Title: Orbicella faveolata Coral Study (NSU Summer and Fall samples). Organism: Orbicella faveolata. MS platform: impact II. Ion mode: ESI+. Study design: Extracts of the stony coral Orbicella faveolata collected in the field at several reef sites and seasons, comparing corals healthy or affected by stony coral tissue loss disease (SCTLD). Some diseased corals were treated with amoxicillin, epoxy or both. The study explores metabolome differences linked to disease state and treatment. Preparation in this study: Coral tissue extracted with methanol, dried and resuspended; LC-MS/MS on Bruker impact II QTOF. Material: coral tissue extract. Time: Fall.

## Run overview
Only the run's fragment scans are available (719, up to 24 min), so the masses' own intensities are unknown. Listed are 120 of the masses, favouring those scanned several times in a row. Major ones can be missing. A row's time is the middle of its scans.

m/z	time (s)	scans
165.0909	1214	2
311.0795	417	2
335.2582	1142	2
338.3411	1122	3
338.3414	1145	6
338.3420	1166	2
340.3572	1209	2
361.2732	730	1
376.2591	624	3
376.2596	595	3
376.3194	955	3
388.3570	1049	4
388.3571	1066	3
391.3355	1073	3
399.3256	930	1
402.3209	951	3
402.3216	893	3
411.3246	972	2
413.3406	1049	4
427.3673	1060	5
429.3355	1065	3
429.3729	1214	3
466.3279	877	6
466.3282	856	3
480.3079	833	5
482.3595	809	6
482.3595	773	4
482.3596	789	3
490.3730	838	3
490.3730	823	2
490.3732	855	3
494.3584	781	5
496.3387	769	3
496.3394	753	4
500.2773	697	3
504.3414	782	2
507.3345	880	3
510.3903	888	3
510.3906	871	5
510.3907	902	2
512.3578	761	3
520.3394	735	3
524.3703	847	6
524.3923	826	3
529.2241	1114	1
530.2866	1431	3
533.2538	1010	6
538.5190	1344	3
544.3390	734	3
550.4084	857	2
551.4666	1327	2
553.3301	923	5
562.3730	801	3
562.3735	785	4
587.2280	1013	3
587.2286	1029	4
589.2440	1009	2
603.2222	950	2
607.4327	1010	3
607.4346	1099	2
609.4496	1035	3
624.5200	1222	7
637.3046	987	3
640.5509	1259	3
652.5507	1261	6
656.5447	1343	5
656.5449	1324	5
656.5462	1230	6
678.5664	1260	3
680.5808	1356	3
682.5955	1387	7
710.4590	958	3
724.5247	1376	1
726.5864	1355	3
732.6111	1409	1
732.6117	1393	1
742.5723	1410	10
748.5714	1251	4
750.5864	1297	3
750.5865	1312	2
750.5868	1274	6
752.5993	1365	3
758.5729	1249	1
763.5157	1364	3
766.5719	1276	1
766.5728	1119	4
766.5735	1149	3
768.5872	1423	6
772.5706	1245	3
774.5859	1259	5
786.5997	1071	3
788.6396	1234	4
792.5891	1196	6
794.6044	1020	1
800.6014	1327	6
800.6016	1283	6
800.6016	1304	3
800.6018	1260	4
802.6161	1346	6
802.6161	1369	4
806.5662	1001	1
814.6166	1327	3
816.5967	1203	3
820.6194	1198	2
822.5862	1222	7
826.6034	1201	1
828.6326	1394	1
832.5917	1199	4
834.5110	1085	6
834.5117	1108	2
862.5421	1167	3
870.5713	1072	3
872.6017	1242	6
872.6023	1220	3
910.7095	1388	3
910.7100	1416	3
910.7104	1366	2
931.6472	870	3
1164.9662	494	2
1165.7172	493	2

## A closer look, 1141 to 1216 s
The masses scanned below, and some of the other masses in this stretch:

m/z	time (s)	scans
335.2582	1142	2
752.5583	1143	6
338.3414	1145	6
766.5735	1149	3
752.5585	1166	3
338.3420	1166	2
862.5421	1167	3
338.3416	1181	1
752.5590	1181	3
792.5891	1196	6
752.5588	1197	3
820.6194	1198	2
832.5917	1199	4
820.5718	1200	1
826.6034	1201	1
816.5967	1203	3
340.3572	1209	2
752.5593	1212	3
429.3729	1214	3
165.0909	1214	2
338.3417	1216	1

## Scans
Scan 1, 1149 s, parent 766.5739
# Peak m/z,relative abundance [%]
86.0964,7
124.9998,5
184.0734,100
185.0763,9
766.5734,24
Level 3: PC O-36:5 | C44H80NO7P | [M+H]+.
Annotated peaks:
  86.0964 C5H12N+
  124.9998 C2H6O4P+
  766.5734 C44H81NO7P+ precursor

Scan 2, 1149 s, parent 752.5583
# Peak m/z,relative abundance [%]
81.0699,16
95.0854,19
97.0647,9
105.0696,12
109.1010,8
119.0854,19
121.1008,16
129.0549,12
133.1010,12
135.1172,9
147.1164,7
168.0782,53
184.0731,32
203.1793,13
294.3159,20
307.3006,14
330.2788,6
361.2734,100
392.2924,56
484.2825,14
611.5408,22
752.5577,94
Composition C43H79NO7P+; not identified further. Estimated probability 1.00. Likely class: Glycerophospholipids.
Annotated peaks:
  81.0699 C6H9+
  95.0854 C7H11+
  97.0647 C6H9O+
  105.0696 C8H9+
  109.1010 C8H13+
  119.0854 C9H11+
  121.1008 C9H13+
  129.0549 C6H9O3+
  133.1010 C10H13+
  135.1172 C10H15+
  147.1164 C11H15+
  168.0782 C5H15NO3P+
  203.1793 C15H23+
  294.3159 C20H40N+
  330.2788 C22H36NO+
  361.2734 C23H37O3+
  484.2825 C25H43NO6P+
  611.5408 C41H71O3+
  752.5577 C43H79NO7P+ precursor

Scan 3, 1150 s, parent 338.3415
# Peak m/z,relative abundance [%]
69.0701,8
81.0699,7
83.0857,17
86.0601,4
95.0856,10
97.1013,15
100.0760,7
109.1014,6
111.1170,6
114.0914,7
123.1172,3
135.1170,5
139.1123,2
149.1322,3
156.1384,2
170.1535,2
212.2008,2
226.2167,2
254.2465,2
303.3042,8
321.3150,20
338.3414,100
C22H43NO, [M+H]+: FA 22:1 amide or an isomer (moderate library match). Belongs to fatty acid amide.
Annotated peaks:
  69.0701 C5H9+
  81.0699 C6H9+
  83.0857 C6H11+
  86.0601 C4H8NO+
  95.0856 C7H11+
  97.1013 C7H13+
  100.0760 C5H10NO+
  109.1014 C8H13+
  111.1170 C8H15+
  114.0914 C6H12NO+
  123.1172 C9H15+
  135.1170 C10H15+
  139.1123 C9H15O+
  149.1322 C11H17+
  156.1384 C9H18NO+
  170.1535 C10H20NO+
  212.2008 C13H26NO+
  226.2167 C14H28NO+
  254.2465 C16H32NO+
  303.3042 C22H39+
  321.3150 C22H41O+
  338.3414 C22H44NO+ precursor

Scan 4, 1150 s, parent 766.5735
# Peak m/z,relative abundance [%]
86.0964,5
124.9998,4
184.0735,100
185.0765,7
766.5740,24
Composition C44H81NO7P+; not identified further. Estimated probability 1.00. Likely class: Glycerophospholipids.
Annotated peaks:
  86.0964 C5H12N+
  124.9998 C2H6O4P+
  766.5740 C44H81NO7P+ precursor

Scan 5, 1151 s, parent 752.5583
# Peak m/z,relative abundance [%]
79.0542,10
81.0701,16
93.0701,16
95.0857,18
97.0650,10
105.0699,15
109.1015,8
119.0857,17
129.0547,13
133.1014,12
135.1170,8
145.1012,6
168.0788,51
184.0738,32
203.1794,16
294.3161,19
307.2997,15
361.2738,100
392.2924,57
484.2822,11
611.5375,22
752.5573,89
Composition C43H79NO7P+; not identified further. Estimated probability 1.00. Likely class: Glycerophospholipids.
Annotated peaks:
  79.0542 C6H7+
  81.0701 C6H9+
  93.0701 C7H9+
  95.0857 C7H11+
  97.0650 C6H9O+
  105.0699 C8H9+
  109.1015 C8H13+
  119.0857 C9H11+
  129.0547 C6H9O3+
  133.1014 C10H13+
  135.1170 C10H15+
  145.1012 C11H13+
  168.0788 C5H15NO3P+
  203.1794 C15H23+
  294.3161 C20H40N+
  307.2997 C21H39O+
  361.2738 C23H37O3+
  484.2822 C25H43NO6P+
  611.5375 C41H71O3+
  752.5573 C43H79NO7P+ precursor

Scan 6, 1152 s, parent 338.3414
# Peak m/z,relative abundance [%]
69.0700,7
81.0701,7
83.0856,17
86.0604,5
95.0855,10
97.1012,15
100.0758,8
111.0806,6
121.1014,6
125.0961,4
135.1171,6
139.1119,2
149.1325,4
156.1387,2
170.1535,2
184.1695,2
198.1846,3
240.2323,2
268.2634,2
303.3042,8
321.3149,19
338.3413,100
C22H43NO, [M+H]+: FA 22:1 amide or an isomer (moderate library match). Class: fatty acid amide.
Annotated peaks:
  69.0700 C5H9+
  81.0701 C6H9+
  83.0856 C6H11+
  86.0604 C4H8NO+
  95.0855 C7H11+
  97.1012 C7H13+
  100.0758 C5H10NO+
  111.0806 C7H11O+
  121.1014 C9H13+
  125.0961 C8H13O+
  135.1171 C10H15+
  139.1119 C9H15O+
  149.1325 C11H17+
  156.1387 C9H18NO+
  170.1535 C10H20NO+
  198.1846 C12H24NO+
  240.2323 C15H30NO+
  268.2634 C17H34NO+
  303.3042 C22H39+
  321.3149 C22H41O+
  338.3413 C22H44NO+ precursor

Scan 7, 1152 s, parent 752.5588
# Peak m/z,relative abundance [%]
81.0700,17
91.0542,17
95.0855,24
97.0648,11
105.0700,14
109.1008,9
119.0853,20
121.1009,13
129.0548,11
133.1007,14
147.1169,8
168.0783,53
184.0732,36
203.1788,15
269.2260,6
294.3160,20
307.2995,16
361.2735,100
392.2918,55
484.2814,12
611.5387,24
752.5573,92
Composition C43H79NO7P+; not identified further. Estimated probability 1.00. Likely class: Glycerophospholipids.
Annotated peaks:
  81.0700 C6H9+
  91.0542 C7H7+
  95.0855 C7H11+
  97.0648 C6H9O+
  105.0700 C8H9+
  109.1008 C8H13+
  119.0853 C9H11+
  121.1009 C9H13+
  129.0548 C6H9O3+
  133.1007 C10H13+
  147.1169 C11H15+
  168.0783 C5H15NO3P+
  203.1788 C15H23+
  269.2260 C20H29+
  294.3160 C20H40N+
  307.2995 C21H39O+
  361.2735 C23H37O3+
  484.2814 C25H43NO6P+
  611.5387 C41H71O3+
  752.5573 C43H79NO7P+ precursor

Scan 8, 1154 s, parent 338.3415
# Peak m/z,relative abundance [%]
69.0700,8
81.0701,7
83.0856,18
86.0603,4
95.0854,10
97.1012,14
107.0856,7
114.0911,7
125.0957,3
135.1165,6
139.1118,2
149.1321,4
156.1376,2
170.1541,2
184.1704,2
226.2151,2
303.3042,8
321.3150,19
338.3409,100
Tentative: FA 22:1 amide (C22H43NO, [M+H]+). Double-bond position and branching are not determined. (fatty acid amide).
Annotated peaks:
  69.0700 C5H9+
  81.0701 C6H9+
  83.0856 C6H11+
  95.0854 C7H11+
  97.1012 C7H13+
  107.0856 C8H11+
  114.0911 C6H12NO+
  135.1165 C10H15+
  149.1321 C11H17+
  303.3042 C22H39+
  321.3150 C22H41O+
  338.3409 C22H44NO+ precursor

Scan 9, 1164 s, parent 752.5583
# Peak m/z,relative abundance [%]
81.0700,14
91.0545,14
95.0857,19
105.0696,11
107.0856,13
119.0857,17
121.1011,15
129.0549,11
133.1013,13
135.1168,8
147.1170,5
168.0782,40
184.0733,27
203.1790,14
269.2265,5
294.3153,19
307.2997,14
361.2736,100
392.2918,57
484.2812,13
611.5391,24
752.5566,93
Composition C43H79NO7P+; not identified further. Estimated probability 1.00. Likely class: Glycerophospholipids.
Annotated peaks:
  81.0700 C6H9+
  91.0545 C7H7+
  95.0857 C7H11+
  105.0696 C8H9+
  107.0856 C8H11+
  119.0857 C9H11+
  121.1011 C9H13+
  129.0549 C6H9O3+
  133.1013 C10H13+
  135.1168 C10H15+
  147.1170 C11H15+
  168.0782 C5H15NO3P+
  203.1790 C15H23+
  269.2265 C20H29+
  294.3153 C20H40N+
  307.2997 C21H39O+
  361.2736 C23H37O3+
  484.2812 C25H43NO6P+
  611.5391 C41H71O3+
  752.5566 C43H79NO7P+ precursor

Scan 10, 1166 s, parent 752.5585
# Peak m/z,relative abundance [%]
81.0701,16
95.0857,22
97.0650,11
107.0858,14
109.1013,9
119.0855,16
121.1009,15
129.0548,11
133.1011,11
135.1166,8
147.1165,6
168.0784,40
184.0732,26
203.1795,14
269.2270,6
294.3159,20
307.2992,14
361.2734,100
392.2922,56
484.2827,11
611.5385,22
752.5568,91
Composition C43H79NO7P+; not identified further. Estimated probability 1.00. Likely class: Glycerophospholipids.
Annotated peaks:
  81.0701 C6H9+
  95.0857 C7H11+
  97.0650 C6H9O+
  107.0858 C8H11+
  109.1013 C8H13+
  119.0855 C9H11+
  121.1009 C9H13+
  129.0548 C6H9O3+
  133.1011 C10H13+
  135.1166 C10H15+
  147.1165 C11H15+
  168.0784 C5H15NO3P+
  203.1795 C15H23+
  269.2270 C20H29+
  294.3159 C20H40N+
  307.2992 C21H39O+
  361.2734 C23H37O3+
  484.2827 C25H43NO6P+
  611.5385 C41H71O3+
  752.5568 C43H79NO7P+ precursor

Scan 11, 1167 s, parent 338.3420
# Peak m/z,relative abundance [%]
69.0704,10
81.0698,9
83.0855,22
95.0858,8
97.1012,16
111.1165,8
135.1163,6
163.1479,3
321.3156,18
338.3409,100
Tentative: FA 22:1 amide (C22H43NO, [M+H]+). Class: fatty acid amide.
Annotated peaks:
  69.0704 C5H9+
  81.0698 C6H9+
  83.0855 C6H11+
  95.0858 C7H11+
  97.1012 C7H13+
  111.1165 C8H15+
  135.1163 C10H15+
  163.1479 C12H19+
  321.3156 C22H41O+
  338.3409 C22H44NO+ precursor

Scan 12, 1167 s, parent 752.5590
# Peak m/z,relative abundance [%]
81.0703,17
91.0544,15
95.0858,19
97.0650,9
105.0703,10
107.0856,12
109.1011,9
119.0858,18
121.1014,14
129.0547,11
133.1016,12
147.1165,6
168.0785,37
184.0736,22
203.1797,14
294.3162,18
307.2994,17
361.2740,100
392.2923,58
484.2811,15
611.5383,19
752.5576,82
Composition C43H79NO7P+; not identified further. Estimated probability 1.00. Likely class: Glycerophospholipids.
Annotated peaks:
  81.0703 C6H9+
  91.0544 C7H7+
  95.0858 C7H11+
  97.0650 C6H9O+
  105.0703 C8H9+
  107.0856 C8H11+
  109.1011 C8H13+
  119.0858 C9H11+
  121.1014 C9H13+
  129.0547 C6H9O3+
  133.1016 C10H13+
  147.1165 C11H15+
  168.0785 C5H15NO3P+
  203.1797 C15H23+
  294.3162 C20H40N+
  307.2994 C21H39O+
  361.2740 C23H37O3+
  484.2811 C25H43NO6P+
  611.5383 C41H71O3+
  752.5576 C43H79NO7P+ precursor

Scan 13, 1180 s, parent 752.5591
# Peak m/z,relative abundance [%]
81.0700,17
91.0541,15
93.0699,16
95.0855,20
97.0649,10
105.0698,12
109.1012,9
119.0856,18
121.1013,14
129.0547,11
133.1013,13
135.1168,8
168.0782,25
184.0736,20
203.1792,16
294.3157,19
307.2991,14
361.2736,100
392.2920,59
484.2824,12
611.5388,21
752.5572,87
Composition C43H79NO7P+; not identified further. Estimated probability 1.00. Likely class: Glycerophospholipids.
Annotated peaks:
  81.0700 C6H9+
  91.0541 C7H7+
  93.0699 C7H9+
  95.0855 C7H11+
  97.0649 C6H9O+
  105.0698 C8H9+
  109.1012 C8H13+
  119.0856 C9H11+
  121.1013 C9H13+
  129.0547 C6H9O3+
  133.1013 C10H13+
  135.1168 C10H15+
  168.0782 C5H15NO3P+
  203.1792 C15H23+
  294.3157 C20H40N+
  307.2991 C21H39O+
  361.2736 C23H37O3+
  484.2824 C25H43NO6P+
  611.5388 C41H71O3+
  752.5572 C43H79NO7P+ precursor

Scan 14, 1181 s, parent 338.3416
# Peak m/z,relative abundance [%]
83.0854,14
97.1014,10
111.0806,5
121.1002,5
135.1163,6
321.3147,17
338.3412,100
Composition C22H44NO+; not identified further. Estimated probability 1.00.
Annotated peaks:
  83.0854 C6H11+
  97.1014 C7H13+
  111.0806 C7H11O+
  121.1002 C9H13+
  135.1163 C10H15+
  321.3147 C22H41O+
  338.3412 C22H44NO+ precursor

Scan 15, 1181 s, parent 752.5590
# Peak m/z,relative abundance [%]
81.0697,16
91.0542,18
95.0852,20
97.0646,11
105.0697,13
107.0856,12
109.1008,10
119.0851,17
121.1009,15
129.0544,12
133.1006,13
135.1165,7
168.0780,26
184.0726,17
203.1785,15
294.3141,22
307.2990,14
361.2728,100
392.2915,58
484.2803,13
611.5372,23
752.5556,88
Composition C43H79NO7P+; not identified further. Estimated probability 1.00. Likely class: Glycerophospholipids.
Annotated peaks:
  81.0697 C6H9+
  91.0542 C7H7+
  95.0852 C7H11+
  97.0646 C6H9O+
  105.0697 C8H9+
  107.0856 C8H11+
  109.1008 C8H13+
  119.0851 C9H11+
  121.1009 C9H13+
  129.0544 C6H9O3+
  133.1006 C10H13+
  135.1165 C10H15+
  168.0780 C5H15NO3P+
  203.1785 C15H23+
  294.3141 C20H40N+
  307.2990 C21H39O+
  361.2728 C23H37O3+
  484.2803 C25H43NO6P+
  611.5372 C41H71O3+
  752.5556 C43H79NO7P+ precursor

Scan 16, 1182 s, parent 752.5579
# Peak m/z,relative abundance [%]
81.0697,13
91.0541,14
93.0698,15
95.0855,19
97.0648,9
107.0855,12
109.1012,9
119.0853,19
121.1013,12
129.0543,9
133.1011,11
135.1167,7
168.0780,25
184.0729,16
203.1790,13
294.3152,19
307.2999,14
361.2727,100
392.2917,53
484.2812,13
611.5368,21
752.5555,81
Composition C43H79NO7P+; not identified further. Estimated probability 1.00. Likely class: Glycerophospholipids.
Annotated peaks:
  81.0697 C6H9+
  91.0541 C7H7+
  93.0698 C7H9+
  95.0855 C7H11+
  97.0648 C6H9O+
  107.0855 C8H11+
  109.1012 C8H13+
  119.0853 C9H11+
  121.1013 C9H13+
  129.0543 C6H9O3+
  133.1011 C10H13+
  135.1167 C10H15+
  168.0780 C5H15NO3P+
  203.1790 C15H23+
  294.3152 C20H40N+
  307.2999 C21H39O+
  361.2727 C23H37O3+
  484.2812 C25H43NO6P+
  611.5368 C41H71O3+
  752.5555 C43H79NO7P+ precursor

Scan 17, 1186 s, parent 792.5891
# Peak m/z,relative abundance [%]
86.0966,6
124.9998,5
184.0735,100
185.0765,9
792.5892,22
Level 3: PC O-38:6 | C46H82NO7P | [M+H]+.
Annotated peaks:
  86.0966 C5H12N+
  124.9998 C2H6O4P+
  792.5892 C46H83NO7P+ precursor

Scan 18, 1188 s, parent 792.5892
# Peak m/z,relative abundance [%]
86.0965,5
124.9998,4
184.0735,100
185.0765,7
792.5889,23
[M+H]+ of PC O-38:6, C46H82NO7P (rule-based lipid annotation).
Annotated peaks:
  86.0965 C5H12N+
  124.9998 C2H6O4P+
  792.5889 C46H83NO7P+ precursor

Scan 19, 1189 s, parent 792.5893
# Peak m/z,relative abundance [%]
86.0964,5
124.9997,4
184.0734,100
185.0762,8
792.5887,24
Lipid: PC O-38:6 (C46H82NO7P, [M+H]+).
Annotated peaks:
  86.0964 C5H12N+
  124.9997 C2H6O4P+
  792.5887 C46H83NO7P+ precursor

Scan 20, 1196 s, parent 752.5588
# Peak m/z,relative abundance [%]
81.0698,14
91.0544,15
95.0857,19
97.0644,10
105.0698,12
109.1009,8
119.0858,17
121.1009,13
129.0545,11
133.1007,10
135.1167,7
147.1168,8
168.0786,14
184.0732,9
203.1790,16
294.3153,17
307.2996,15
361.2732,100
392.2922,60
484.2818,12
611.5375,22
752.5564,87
Composition C43H79NO7P+; not identified further. Estimated probability 1.00. Likely class: Glycerophospholipids.
Annotated peaks:
  81.0698 C6H9+
  91.0544 C7H7+
  95.0857 C7H11+
  97.0644 C6H9O+
  105.0698 C8H9+
  109.1009 C8H13+
  119.0858 C9H11+
  121.1009 C9H13+
  129.0545 C6H9O3+
  133.1007 C10H13+
  135.1167 C10H15+
  147.1168 C11H15+
  168.0786 C5H15NO3P+
  203.1790 C15H23+
  294.3153 C20H40N+
  307.2996 C21H39O+
  361.2732 C23H37O3+
  484.2818 C25H43NO6P+
  611.5375 C41H71O3+
  752.5564 C43H79NO7P+ precursor

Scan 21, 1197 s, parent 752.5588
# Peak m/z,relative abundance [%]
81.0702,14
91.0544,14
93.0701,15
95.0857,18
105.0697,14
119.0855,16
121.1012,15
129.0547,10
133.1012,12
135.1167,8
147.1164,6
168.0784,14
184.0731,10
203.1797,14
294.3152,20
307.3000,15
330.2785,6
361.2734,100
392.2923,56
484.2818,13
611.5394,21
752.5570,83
Composition C43H79NO7P+; not identified further. Estimated probability 1.00. Likely class: Glycerophospholipids.
Annotated peaks:
  81.0702 C6H9+
  91.0544 C7H7+
  93.0701 C7H9+
  95.0857 C7H11+
  105.0697 C8H9+
  119.0855 C9H11+
  121.1012 C9H13+
  129.0547 C6H9O3+
  133.1012 C10H13+
  135.1167 C10H15+
  147.1164 C11H15+
  168.0784 C5H15NO3P+
  203.1797 C15H23+
  294.3152 C20H40N+
  307.3000 C21H39O+
  330.2785 C22H36NO+
  361.2734 C23H37O3+
  484.2818 C25H43NO6P+
  611.5394 C41H71O3+
  752.5570 C43H79NO7P+ precursor

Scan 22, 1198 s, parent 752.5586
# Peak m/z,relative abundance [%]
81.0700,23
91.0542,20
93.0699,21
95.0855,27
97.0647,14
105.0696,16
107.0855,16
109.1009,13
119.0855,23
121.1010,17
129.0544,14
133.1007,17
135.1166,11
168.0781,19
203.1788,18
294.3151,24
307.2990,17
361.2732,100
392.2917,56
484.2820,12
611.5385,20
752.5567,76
Composition C43H79NO7P+; not identified further. Estimated probability 1.00. Likely class: Glycerophospholipids.
Annotated peaks:
  81.0700 C6H9+
  91.0542 C7H7+
  93.0699 C7H9+
  95.0855 C7H11+
  97.0647 C6H9O+
  105.0696 C8H9+
  107.0855 C8H11+
  109.1009 C8H13+
  119.0855 C9H11+
  121.1010 C9H13+
  129.0544 C6H9O3+
  133.1007 C10H13+
  135.1166 C10H15+
  168.0781 C5H15NO3P+
  203.1788 C15H23+
  294.3151 C20H40N+
  307.2990 C21H39O+
  361.2732 C23H37O3+
  484.2820 C25H43NO6P+
  611.5385 C41H71O3+
  752.5567 C43H79NO7P+ precursor

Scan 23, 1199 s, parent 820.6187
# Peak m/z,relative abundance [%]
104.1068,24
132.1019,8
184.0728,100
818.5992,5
ether phosphatidylcholine; PC O-40:6; C48H86NO7P; [M+H]+. Sum composition; the individual chains are not resolved.
Annotated peaks:
  104.1068 C5H14NO+
  132.1019 C6H14NO2+

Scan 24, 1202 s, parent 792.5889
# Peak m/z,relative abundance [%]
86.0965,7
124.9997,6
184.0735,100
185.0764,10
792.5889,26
Level 3: PC O-38:6 | C46H82NO7P | [M+H]+.
Annotated peaks:
  86.0965 C5H12N+
  124.9997 C2H6O4P+
  792.5889 C46H83NO7P+ precursor

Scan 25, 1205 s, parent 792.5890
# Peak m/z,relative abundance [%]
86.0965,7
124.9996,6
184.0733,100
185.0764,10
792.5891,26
Level 3: PC O-38:6 | C46H82NO7P | [M+H]+.
Annotated peaks:
  86.0965 C5H12N+
  124.9996 C2H6O4P+
  792.5891 C46H83NO7P+ precursor

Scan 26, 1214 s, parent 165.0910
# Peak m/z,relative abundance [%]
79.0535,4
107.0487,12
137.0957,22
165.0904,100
Likely formula C10H12O2 ([M+H]+, ion C10H13O2+). Estimated probability 0.90.
Annotated peaks:
  79.0535 C6H7+
  107.0487 C7H7O+
  137.0957 C9H13O+
  165.0904 C10H13O2+ precursor
Candidates for C10H12O2 [M+H]+, with the chance of each:
  [(3Z,5E,7Z)-nona-1,3,5,7-tetraen-5-yl] formate, C=CC=CC(=CC=CC)OC=O 0.07
  CC(C)C1=CC=CC2(C=O)OC12 0.05
  C=CCOC(=O)C1C2C=CCC21 0.05
  5-methoxy-2,4-dimethylbenzaldehyde, COc1cc(C=O)c(C)cc1C 0.03
  none of these 0.80

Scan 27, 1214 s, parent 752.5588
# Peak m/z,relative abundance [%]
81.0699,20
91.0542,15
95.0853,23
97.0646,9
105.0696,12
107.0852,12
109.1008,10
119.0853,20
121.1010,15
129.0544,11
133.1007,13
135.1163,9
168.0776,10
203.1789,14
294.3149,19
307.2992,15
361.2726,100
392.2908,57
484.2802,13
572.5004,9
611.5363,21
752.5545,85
Composition C43H79NO7P+; not identified further. Estimated probability 1.00. Likely class: Glycerophospholipids.
Annotated peaks:
  81.0699 C6H9+
  91.0542 C7H7+
  95.0853 C7H11+
  97.0646 C6H9O+
  105.0696 C8H9+
  107.0852 C8H11+
  109.1008 C8H13+
  119.0853 C9H11+
  121.1010 C9H13+
  129.0544 C6H9O3+
  133.1007 C10H13+
  135.1163 C10H15+
  168.0776 C5H15NO3P+
  203.1789 C15H23+
  294.3149 C20H40N+
  307.2992 C21H39O+
  361.2726 C23H37O3+
  392.2908 C20H43NO4P+
  484.2802 C25H43NO6P+
  572.5004 C37H66NO3+
  611.5363 C41H71O3+
  752.5545 C43H79NO7P+ precursor

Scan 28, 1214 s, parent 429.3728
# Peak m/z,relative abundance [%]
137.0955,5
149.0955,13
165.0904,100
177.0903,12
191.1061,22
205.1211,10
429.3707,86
Best ion formula, uncertain: C29H49O2+. Estimated probability 0.58.
Annotated peaks:
  137.0955 C9H13O+
  149.0955 C10H13O+
  165.0904 C10H13O2+
  177.0903 C11H13O2+
  191.1061 C12H15O2+
  205.1211 C13H17O2+
  429.3707 C29H49O2+ precursor

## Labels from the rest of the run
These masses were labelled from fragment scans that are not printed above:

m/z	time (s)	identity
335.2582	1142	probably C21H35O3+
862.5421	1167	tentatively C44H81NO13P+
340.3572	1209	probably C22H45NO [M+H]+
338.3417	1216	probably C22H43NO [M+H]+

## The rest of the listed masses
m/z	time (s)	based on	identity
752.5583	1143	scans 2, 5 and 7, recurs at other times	C43H79NO7P+ (perhaps background, or a peak's tail)
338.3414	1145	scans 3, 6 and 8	tentatively FA 22:1 amide or an isomer, C22H43NO [M+H]+, usually a lab contaminant
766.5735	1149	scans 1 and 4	PC O-36:5, C44H80NO7P [M+H]+
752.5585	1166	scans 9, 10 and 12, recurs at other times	C43H79NO7P+ (perhaps background, or a peak's tail)
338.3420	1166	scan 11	tentatively FA 22:1 amide or an isomer, C22H43NO [M+H]+, usually a lab contaminant
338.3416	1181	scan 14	C22H44NO+
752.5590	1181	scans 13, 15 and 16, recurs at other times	C43H79NO7P+ (perhaps background, or a peak's tail)
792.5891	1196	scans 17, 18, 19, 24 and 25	PC O-38:6, C46H82NO7P [M+H]+
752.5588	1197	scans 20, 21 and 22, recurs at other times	C43H79NO7P+ (perhaps background, or a peak's tail)
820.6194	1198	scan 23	PC O-40:6, C48H86NO7P [M+H]+
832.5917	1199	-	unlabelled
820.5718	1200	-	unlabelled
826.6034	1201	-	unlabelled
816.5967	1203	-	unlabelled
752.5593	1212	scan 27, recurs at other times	C43H79NO7P+ (perhaps background, or a peak's tail)
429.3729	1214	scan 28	tentatively C29H49O2+
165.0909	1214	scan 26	probably C10H12O2 [M+H]+